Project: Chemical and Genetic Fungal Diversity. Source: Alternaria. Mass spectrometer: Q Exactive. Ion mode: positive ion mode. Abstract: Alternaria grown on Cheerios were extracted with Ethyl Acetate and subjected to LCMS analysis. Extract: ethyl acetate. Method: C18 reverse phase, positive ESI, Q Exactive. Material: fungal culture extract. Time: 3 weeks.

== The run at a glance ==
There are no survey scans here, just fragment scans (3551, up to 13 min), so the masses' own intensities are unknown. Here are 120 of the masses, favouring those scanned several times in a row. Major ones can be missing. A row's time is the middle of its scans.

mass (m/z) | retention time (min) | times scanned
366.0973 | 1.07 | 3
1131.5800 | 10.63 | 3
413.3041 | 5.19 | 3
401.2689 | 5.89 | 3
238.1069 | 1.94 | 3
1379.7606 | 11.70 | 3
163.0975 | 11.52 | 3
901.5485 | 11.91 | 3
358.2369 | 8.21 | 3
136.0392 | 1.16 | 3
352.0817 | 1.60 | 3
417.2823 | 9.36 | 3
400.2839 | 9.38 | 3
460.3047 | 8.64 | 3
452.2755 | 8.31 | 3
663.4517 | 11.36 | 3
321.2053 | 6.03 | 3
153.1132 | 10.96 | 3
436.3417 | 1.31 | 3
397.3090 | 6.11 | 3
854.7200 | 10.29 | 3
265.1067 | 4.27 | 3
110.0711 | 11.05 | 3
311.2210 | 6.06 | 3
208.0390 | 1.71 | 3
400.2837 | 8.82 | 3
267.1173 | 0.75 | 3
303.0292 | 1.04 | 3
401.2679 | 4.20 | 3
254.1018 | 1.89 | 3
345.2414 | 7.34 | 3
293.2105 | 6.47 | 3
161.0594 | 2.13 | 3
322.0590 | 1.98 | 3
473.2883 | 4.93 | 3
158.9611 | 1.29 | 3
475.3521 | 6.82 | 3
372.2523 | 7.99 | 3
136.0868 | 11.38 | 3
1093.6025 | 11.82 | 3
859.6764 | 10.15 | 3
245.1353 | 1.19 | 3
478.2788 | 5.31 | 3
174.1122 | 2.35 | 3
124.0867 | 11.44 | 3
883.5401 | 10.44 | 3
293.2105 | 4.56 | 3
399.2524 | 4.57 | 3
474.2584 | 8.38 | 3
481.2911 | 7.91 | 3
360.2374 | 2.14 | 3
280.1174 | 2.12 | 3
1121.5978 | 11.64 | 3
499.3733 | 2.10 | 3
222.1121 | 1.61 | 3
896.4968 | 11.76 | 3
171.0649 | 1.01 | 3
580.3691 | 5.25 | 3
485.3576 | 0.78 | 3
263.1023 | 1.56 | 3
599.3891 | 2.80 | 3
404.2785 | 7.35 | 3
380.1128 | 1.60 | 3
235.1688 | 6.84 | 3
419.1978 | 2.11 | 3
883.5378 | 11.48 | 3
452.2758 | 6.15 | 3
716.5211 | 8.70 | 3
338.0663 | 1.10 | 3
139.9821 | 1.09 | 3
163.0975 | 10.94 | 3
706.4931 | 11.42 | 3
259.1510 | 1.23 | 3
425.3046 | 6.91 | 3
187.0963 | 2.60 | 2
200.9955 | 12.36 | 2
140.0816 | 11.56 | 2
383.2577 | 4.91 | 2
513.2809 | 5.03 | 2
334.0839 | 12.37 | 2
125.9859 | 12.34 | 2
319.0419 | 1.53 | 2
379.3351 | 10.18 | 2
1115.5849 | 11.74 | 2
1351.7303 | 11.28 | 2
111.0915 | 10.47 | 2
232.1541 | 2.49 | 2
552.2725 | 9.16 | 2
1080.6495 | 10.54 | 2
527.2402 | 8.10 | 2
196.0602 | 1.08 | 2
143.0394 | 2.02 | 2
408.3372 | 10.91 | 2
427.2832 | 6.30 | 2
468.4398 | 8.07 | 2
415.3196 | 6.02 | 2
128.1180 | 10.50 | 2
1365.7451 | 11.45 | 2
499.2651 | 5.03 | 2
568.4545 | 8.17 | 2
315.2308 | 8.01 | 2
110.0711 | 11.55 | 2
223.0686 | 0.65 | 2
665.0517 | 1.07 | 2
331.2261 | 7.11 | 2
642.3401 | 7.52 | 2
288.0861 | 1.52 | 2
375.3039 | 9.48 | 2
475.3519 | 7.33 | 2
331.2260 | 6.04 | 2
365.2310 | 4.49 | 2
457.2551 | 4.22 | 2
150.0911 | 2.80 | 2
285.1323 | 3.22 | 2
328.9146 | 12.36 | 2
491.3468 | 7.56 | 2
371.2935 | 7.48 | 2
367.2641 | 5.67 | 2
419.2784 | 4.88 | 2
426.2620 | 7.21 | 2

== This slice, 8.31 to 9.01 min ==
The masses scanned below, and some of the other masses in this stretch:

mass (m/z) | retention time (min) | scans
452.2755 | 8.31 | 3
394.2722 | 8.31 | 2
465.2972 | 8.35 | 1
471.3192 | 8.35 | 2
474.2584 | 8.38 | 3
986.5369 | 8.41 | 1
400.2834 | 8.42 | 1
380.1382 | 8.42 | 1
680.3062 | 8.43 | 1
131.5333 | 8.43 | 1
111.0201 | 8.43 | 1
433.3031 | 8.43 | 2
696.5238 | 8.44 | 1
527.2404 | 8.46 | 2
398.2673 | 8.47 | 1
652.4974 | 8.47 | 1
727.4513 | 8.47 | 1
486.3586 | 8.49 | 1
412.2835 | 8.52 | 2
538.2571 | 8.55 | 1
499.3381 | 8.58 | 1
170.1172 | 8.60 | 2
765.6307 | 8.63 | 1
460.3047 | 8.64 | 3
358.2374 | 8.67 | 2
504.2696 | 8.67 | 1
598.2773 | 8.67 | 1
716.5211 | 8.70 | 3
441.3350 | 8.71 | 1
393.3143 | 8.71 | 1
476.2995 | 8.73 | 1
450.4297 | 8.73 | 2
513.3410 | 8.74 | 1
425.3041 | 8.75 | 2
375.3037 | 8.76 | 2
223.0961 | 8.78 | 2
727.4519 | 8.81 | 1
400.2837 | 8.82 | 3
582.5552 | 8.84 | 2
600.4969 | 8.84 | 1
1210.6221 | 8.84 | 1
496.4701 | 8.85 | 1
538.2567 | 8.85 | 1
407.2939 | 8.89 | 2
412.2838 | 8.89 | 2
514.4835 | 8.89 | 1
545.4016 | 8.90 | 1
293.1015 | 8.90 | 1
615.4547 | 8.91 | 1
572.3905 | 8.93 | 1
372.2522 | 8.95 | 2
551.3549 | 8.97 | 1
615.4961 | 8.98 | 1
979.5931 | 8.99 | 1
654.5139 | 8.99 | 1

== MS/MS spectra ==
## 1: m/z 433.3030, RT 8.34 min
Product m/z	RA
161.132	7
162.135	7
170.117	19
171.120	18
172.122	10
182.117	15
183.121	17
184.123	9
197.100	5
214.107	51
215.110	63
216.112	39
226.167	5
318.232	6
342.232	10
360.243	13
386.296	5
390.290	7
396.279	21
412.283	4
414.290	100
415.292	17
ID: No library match. Formula: undetermined. Small ions: 170.117 C9H16NO2+, 161.132 C12H17+.

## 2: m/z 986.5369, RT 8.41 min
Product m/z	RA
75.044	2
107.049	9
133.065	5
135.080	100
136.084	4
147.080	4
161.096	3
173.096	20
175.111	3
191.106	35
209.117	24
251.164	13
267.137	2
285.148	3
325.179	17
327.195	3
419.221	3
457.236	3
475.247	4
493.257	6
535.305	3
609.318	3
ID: Ion C60H76NO11+, likely [M+NH4]+ of C60H72O11; structure open. (p = 0.74).
Ranked candidates for C60H72O11 [M+NH4]+:
- CC(C)OCC(O)COc1ccc(C(C)(C)c2ccc(OCC(O)COc3ccc(C(C)(C)c4ccc(OCC(O)COc5ccc(C(C)(C)c6ccc(OCC7CO7)cc6)cc5)cc4)cc3)cc2)cc1 (in silico) 0.13
- not listed 0.87

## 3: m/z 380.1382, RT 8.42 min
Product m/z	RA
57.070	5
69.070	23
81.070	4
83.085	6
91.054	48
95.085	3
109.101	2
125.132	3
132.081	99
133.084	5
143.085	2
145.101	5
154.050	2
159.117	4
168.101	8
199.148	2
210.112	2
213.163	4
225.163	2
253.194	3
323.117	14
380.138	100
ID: Tentatively Benzomalvin B, CN1C(=O)c2ccccc2-n2c(nc3ccccc3c2=O)C1=Cc1ccccc1 (C24H17N3O2, [M+H]+). (p = 0.70). Class: Pyrimidodiazepines.
Ranked candidates for C24H17N3O2 [M+H]+:
- Benzomalvin B, CN1C(=O)c2ccccc2-n2c(nc3ccccc3c2=O)C1=Cc1ccccc1 0.70
- not listed 0.30

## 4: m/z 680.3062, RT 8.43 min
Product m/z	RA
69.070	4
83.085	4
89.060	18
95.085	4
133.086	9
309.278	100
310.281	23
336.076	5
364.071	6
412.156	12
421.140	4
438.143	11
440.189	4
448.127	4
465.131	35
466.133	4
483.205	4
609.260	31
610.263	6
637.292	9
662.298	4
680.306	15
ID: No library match. Formula: undetermined. Small ions: 133.086 C6H13O3+, 89.060 C4H9O2+. Commonly read as 89.060 (polyethylene glycol unit), though other structures fit.

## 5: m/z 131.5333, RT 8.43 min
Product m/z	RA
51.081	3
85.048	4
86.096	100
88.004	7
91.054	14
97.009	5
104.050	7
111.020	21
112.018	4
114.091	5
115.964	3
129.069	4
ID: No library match. Formula: undetermined.

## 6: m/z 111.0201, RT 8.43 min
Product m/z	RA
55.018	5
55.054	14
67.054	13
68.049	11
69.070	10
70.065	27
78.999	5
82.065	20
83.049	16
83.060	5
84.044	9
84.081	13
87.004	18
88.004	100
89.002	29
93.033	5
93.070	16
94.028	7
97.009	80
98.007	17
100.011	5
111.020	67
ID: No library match. Formula: undetermined. Small ions: 55.018 C3H3O+.

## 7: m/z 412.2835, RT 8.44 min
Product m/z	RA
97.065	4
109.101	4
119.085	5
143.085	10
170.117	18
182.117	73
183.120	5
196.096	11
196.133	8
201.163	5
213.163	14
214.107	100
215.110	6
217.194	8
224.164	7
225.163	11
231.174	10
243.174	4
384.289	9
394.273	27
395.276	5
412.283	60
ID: Fragments: 394.273 C26H36NO2+, 213.163 C16H21+, 182.117 C10H16NO2+, 170.117 C9H16NO2+. The ion is C26H38NO3+. (p = 0.99) Class: Prenol lipids.

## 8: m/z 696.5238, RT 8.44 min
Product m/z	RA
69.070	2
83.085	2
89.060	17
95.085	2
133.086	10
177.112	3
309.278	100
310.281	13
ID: Peaks explained: 309.278 C20H37O2+, 133.086 C6H13O3+, 89.060 C4H9O2+. Tentatively CCCCCCCCC=CCCCCCCCC(=O)OCCOCCOCCOCCOCCOCCOCCOCCOCCO or a related isomer (C36H70O11, [M+NH4]+). (p = 0.65) Class: Fatty Acyls.

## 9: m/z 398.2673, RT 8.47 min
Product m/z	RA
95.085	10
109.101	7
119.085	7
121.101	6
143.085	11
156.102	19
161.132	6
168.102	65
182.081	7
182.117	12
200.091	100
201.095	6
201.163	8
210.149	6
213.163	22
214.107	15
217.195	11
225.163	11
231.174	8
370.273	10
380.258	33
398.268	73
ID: Tentative composition C25H36NO3+. (p = 0.59).
Ranked candidates:
- CC1CC(C)C2C(C=CC(C3(C)OC3C)C2C(=O)C2=C(O)C(C(C)C)N(C)C2=O)C1 as [M+H-H2O]+ 0.14
- CC=C(C)C1C(C)=CC2C=CCC(C)C2C1C(O)=C1C(=O)C(C(C)C)N(C)C1=O as [M+H]+ (in silico) 0.04
- not listed 0.82

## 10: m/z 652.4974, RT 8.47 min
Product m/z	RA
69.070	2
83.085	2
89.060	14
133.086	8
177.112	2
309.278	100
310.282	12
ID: Tentatively CCCCCCCCC=CCCCCCCCC(=O)OCCOCCOCCOCCOCCOCCOCCOCCO or a related isomer (C34H66O10, [M+NH4]+). (p = 0.59) Class: Fatty Acyls.

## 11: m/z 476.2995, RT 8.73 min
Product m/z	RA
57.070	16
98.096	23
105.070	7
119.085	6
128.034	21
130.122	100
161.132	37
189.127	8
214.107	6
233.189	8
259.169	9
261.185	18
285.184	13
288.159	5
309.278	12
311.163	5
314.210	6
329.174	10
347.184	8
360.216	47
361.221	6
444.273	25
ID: The ion is C27H42NO6+. (p = 0.97)

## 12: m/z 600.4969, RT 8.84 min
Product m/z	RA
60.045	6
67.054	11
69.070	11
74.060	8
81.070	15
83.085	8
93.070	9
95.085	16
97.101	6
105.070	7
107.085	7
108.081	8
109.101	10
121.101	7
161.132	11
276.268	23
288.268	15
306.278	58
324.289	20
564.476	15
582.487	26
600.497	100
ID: The ion is C38H66NO4+. (p = 0.99)

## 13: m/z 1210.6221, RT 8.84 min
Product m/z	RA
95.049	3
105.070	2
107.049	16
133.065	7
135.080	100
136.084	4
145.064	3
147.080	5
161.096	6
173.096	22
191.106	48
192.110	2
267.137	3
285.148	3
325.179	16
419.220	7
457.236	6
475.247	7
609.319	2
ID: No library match. Formula: undetermined. Small ions: 135.080 C9H11O+, 107.049 C7H7O+.

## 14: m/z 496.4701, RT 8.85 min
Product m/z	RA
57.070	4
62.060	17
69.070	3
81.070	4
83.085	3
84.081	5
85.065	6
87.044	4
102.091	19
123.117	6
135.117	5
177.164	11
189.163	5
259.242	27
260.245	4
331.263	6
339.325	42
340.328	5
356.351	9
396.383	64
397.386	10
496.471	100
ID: Fragments: 396.383 C25H50NO2+, 339.325 C22H43O2+. Ion C31H62NO3+, likely [M+H]+ of C31H61NO3; structure open. (p = 0.90).
Ranked candidates for C31H61NO3 [M+H]+:
- CCCCCCCCCCCCCCCCCCCC(=O)OCCN1C(C)(C)CC(O)CC1(C)C (in silico) 0.15
- not listed 0.85

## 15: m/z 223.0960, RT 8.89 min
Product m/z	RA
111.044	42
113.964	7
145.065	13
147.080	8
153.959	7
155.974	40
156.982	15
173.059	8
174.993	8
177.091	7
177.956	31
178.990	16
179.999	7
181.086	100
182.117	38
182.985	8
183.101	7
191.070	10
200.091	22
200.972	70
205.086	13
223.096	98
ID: Ion C12H15O4+, likely [M+H]+ of C12H14O4; structure open.

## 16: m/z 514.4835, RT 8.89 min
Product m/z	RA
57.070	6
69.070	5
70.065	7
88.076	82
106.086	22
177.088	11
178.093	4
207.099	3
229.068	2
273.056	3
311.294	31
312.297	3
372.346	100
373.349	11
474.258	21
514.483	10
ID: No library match. Ranked ion formulas (unconfirmed): C31H64NO4+ 0.33. Small ions: 106.086 C4H12NO2+, 88.076 C4H10NO+, 70.065 C4H8N+, 57.070 C4H9+.

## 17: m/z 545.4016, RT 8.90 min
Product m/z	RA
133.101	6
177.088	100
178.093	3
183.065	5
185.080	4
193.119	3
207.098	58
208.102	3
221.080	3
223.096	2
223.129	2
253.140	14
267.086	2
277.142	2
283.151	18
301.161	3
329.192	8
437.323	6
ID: Tentative composition C28H58NaO8+. Another ion of the same compound would help confirm this. (p = 0.56)

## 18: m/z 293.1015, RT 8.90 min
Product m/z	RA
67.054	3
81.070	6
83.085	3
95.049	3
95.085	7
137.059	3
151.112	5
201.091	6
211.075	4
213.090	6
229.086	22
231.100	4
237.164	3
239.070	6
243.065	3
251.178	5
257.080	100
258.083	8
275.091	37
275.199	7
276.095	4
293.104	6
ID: [M+H]+ of C15H16O6, probably Altenuene, COc1cc(O)c2c(c1)C1=CC(O)C(O)CC1(C)OC2=O. (p = 0.90).
Ranked candidates for C15H16O6 [M+H]+:
- Altenuene, COc1cc(O)c2c(c1)C1=CC(O)C(O)CC1(C)OC2=O 0.90
- not listed 0.10

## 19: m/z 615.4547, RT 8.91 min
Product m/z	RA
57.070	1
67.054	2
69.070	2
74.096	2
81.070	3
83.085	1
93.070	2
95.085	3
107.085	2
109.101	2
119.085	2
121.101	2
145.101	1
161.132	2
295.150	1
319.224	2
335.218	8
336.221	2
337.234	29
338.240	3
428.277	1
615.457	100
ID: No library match. Formula: undetermined. Small ions: 121.101 C9H13+, 119.085 C9H11+, 95.085 C7H11+, 81.070 C6H9+, 67.054 C5H7+.

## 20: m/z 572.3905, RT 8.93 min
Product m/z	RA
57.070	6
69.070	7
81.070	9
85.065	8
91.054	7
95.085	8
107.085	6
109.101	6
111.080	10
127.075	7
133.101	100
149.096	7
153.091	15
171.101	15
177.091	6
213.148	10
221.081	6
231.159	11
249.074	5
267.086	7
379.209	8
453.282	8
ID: Assigned product ions: 153.091 C9H13O2+, 133.101 C10H13+. Ion C34H54NO6+, likely [M+NH4]+ of C34H50O6; structure open. (p = 0.81)

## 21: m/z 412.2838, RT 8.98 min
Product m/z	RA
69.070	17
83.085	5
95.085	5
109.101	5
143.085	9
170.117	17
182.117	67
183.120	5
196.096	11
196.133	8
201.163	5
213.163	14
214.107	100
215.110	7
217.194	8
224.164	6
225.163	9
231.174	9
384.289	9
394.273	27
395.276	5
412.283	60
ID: The ion is C26H38NO3+. (p = 0.99) Class: Prenol lipids.

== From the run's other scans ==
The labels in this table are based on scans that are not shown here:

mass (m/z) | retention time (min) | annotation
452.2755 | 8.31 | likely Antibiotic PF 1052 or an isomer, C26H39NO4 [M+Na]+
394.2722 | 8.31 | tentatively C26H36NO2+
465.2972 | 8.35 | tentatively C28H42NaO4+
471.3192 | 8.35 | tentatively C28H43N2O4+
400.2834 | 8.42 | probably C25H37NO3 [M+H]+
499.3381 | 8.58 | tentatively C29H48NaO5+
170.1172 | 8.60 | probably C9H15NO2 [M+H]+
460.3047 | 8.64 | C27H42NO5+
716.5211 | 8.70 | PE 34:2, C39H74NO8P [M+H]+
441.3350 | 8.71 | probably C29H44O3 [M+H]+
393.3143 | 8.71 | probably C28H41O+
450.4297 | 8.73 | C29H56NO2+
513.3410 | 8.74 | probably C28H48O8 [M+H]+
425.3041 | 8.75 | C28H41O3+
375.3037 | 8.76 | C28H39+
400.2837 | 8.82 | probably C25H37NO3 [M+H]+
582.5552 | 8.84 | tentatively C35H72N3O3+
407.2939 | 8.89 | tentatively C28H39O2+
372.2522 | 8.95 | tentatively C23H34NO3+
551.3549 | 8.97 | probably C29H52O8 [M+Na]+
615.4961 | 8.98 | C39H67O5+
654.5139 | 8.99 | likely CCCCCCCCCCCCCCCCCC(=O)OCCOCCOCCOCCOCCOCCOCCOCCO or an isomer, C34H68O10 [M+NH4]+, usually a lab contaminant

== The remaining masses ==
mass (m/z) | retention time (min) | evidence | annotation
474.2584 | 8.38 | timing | probably [M+2Na-H]+ of the molecule that gives 452.2755 (likely Antibiotic PF 1052 or an isomer)
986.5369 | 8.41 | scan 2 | probably C60H72O11 [M+NH4]+
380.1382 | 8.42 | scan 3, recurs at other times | tentatively Benzomalvin B, C24H17N3O2 [M+H]+ (perhaps background, or a peak's tail)
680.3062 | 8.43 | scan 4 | unassigned
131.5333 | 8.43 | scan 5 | unassigned
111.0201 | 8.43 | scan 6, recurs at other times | unassigned (perhaps background, or a peak's tail)
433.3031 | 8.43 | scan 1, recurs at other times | unassigned (perhaps background, or a peak's tail)
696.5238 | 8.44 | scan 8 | tentatively CCCCCCCCC=CCCCCCCCC(=O)OCCOCCOCCOCCOCCOCCOCCOCCOCCO or an isomer, C36H70O11 [M+NH4]+, usually a lab contaminant
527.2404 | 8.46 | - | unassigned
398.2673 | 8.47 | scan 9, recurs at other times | tentatively C25H36NO3+ (perhaps background, or a peak's tail)
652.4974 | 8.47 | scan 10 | tentatively CCCCCCCCC=CCCCCCCCC(=O)OCCOCCOCCOCCOCCOCCOCCOCCO or an isomer, C34H66O10 [M+NH4]+, usually a lab contaminant
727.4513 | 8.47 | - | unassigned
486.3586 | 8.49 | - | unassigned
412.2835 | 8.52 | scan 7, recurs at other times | C26H38NO3+ (perhaps background, or a peak's tail)
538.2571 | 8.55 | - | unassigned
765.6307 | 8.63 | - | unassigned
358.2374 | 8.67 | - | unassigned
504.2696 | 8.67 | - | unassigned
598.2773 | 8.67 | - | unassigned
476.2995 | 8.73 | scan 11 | C27H42NO6+
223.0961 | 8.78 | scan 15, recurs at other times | probably C12H14O4 [M+H]+ (perhaps background, or a peak's tail)
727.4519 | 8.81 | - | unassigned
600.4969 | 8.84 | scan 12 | C38H66NO4+
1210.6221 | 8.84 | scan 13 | unassigned
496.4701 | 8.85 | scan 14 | probably C31H61NO3 [M+H]+
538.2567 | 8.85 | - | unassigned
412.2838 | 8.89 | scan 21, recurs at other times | C26H38NO3+ (perhaps background, or a peak's tail)
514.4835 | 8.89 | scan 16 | unassigned
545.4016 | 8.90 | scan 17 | tentatively C28H58NaO8+
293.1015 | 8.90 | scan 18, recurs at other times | likely Altenuene, C15H16O6 [M+H]+ (perhaps background, or a peak's tail)
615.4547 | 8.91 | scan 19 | unassigned
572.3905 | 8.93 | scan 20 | probably C34H50O6 [M+NH4]+
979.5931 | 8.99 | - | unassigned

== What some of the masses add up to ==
- At 8.31 min, 2 masses probably come from one molecule, likely Antibiotic PF 1052 or an isomer (C26H39NO4): 452.2755 [M+Na]+ and 474.2584 [M+2Na-H]+.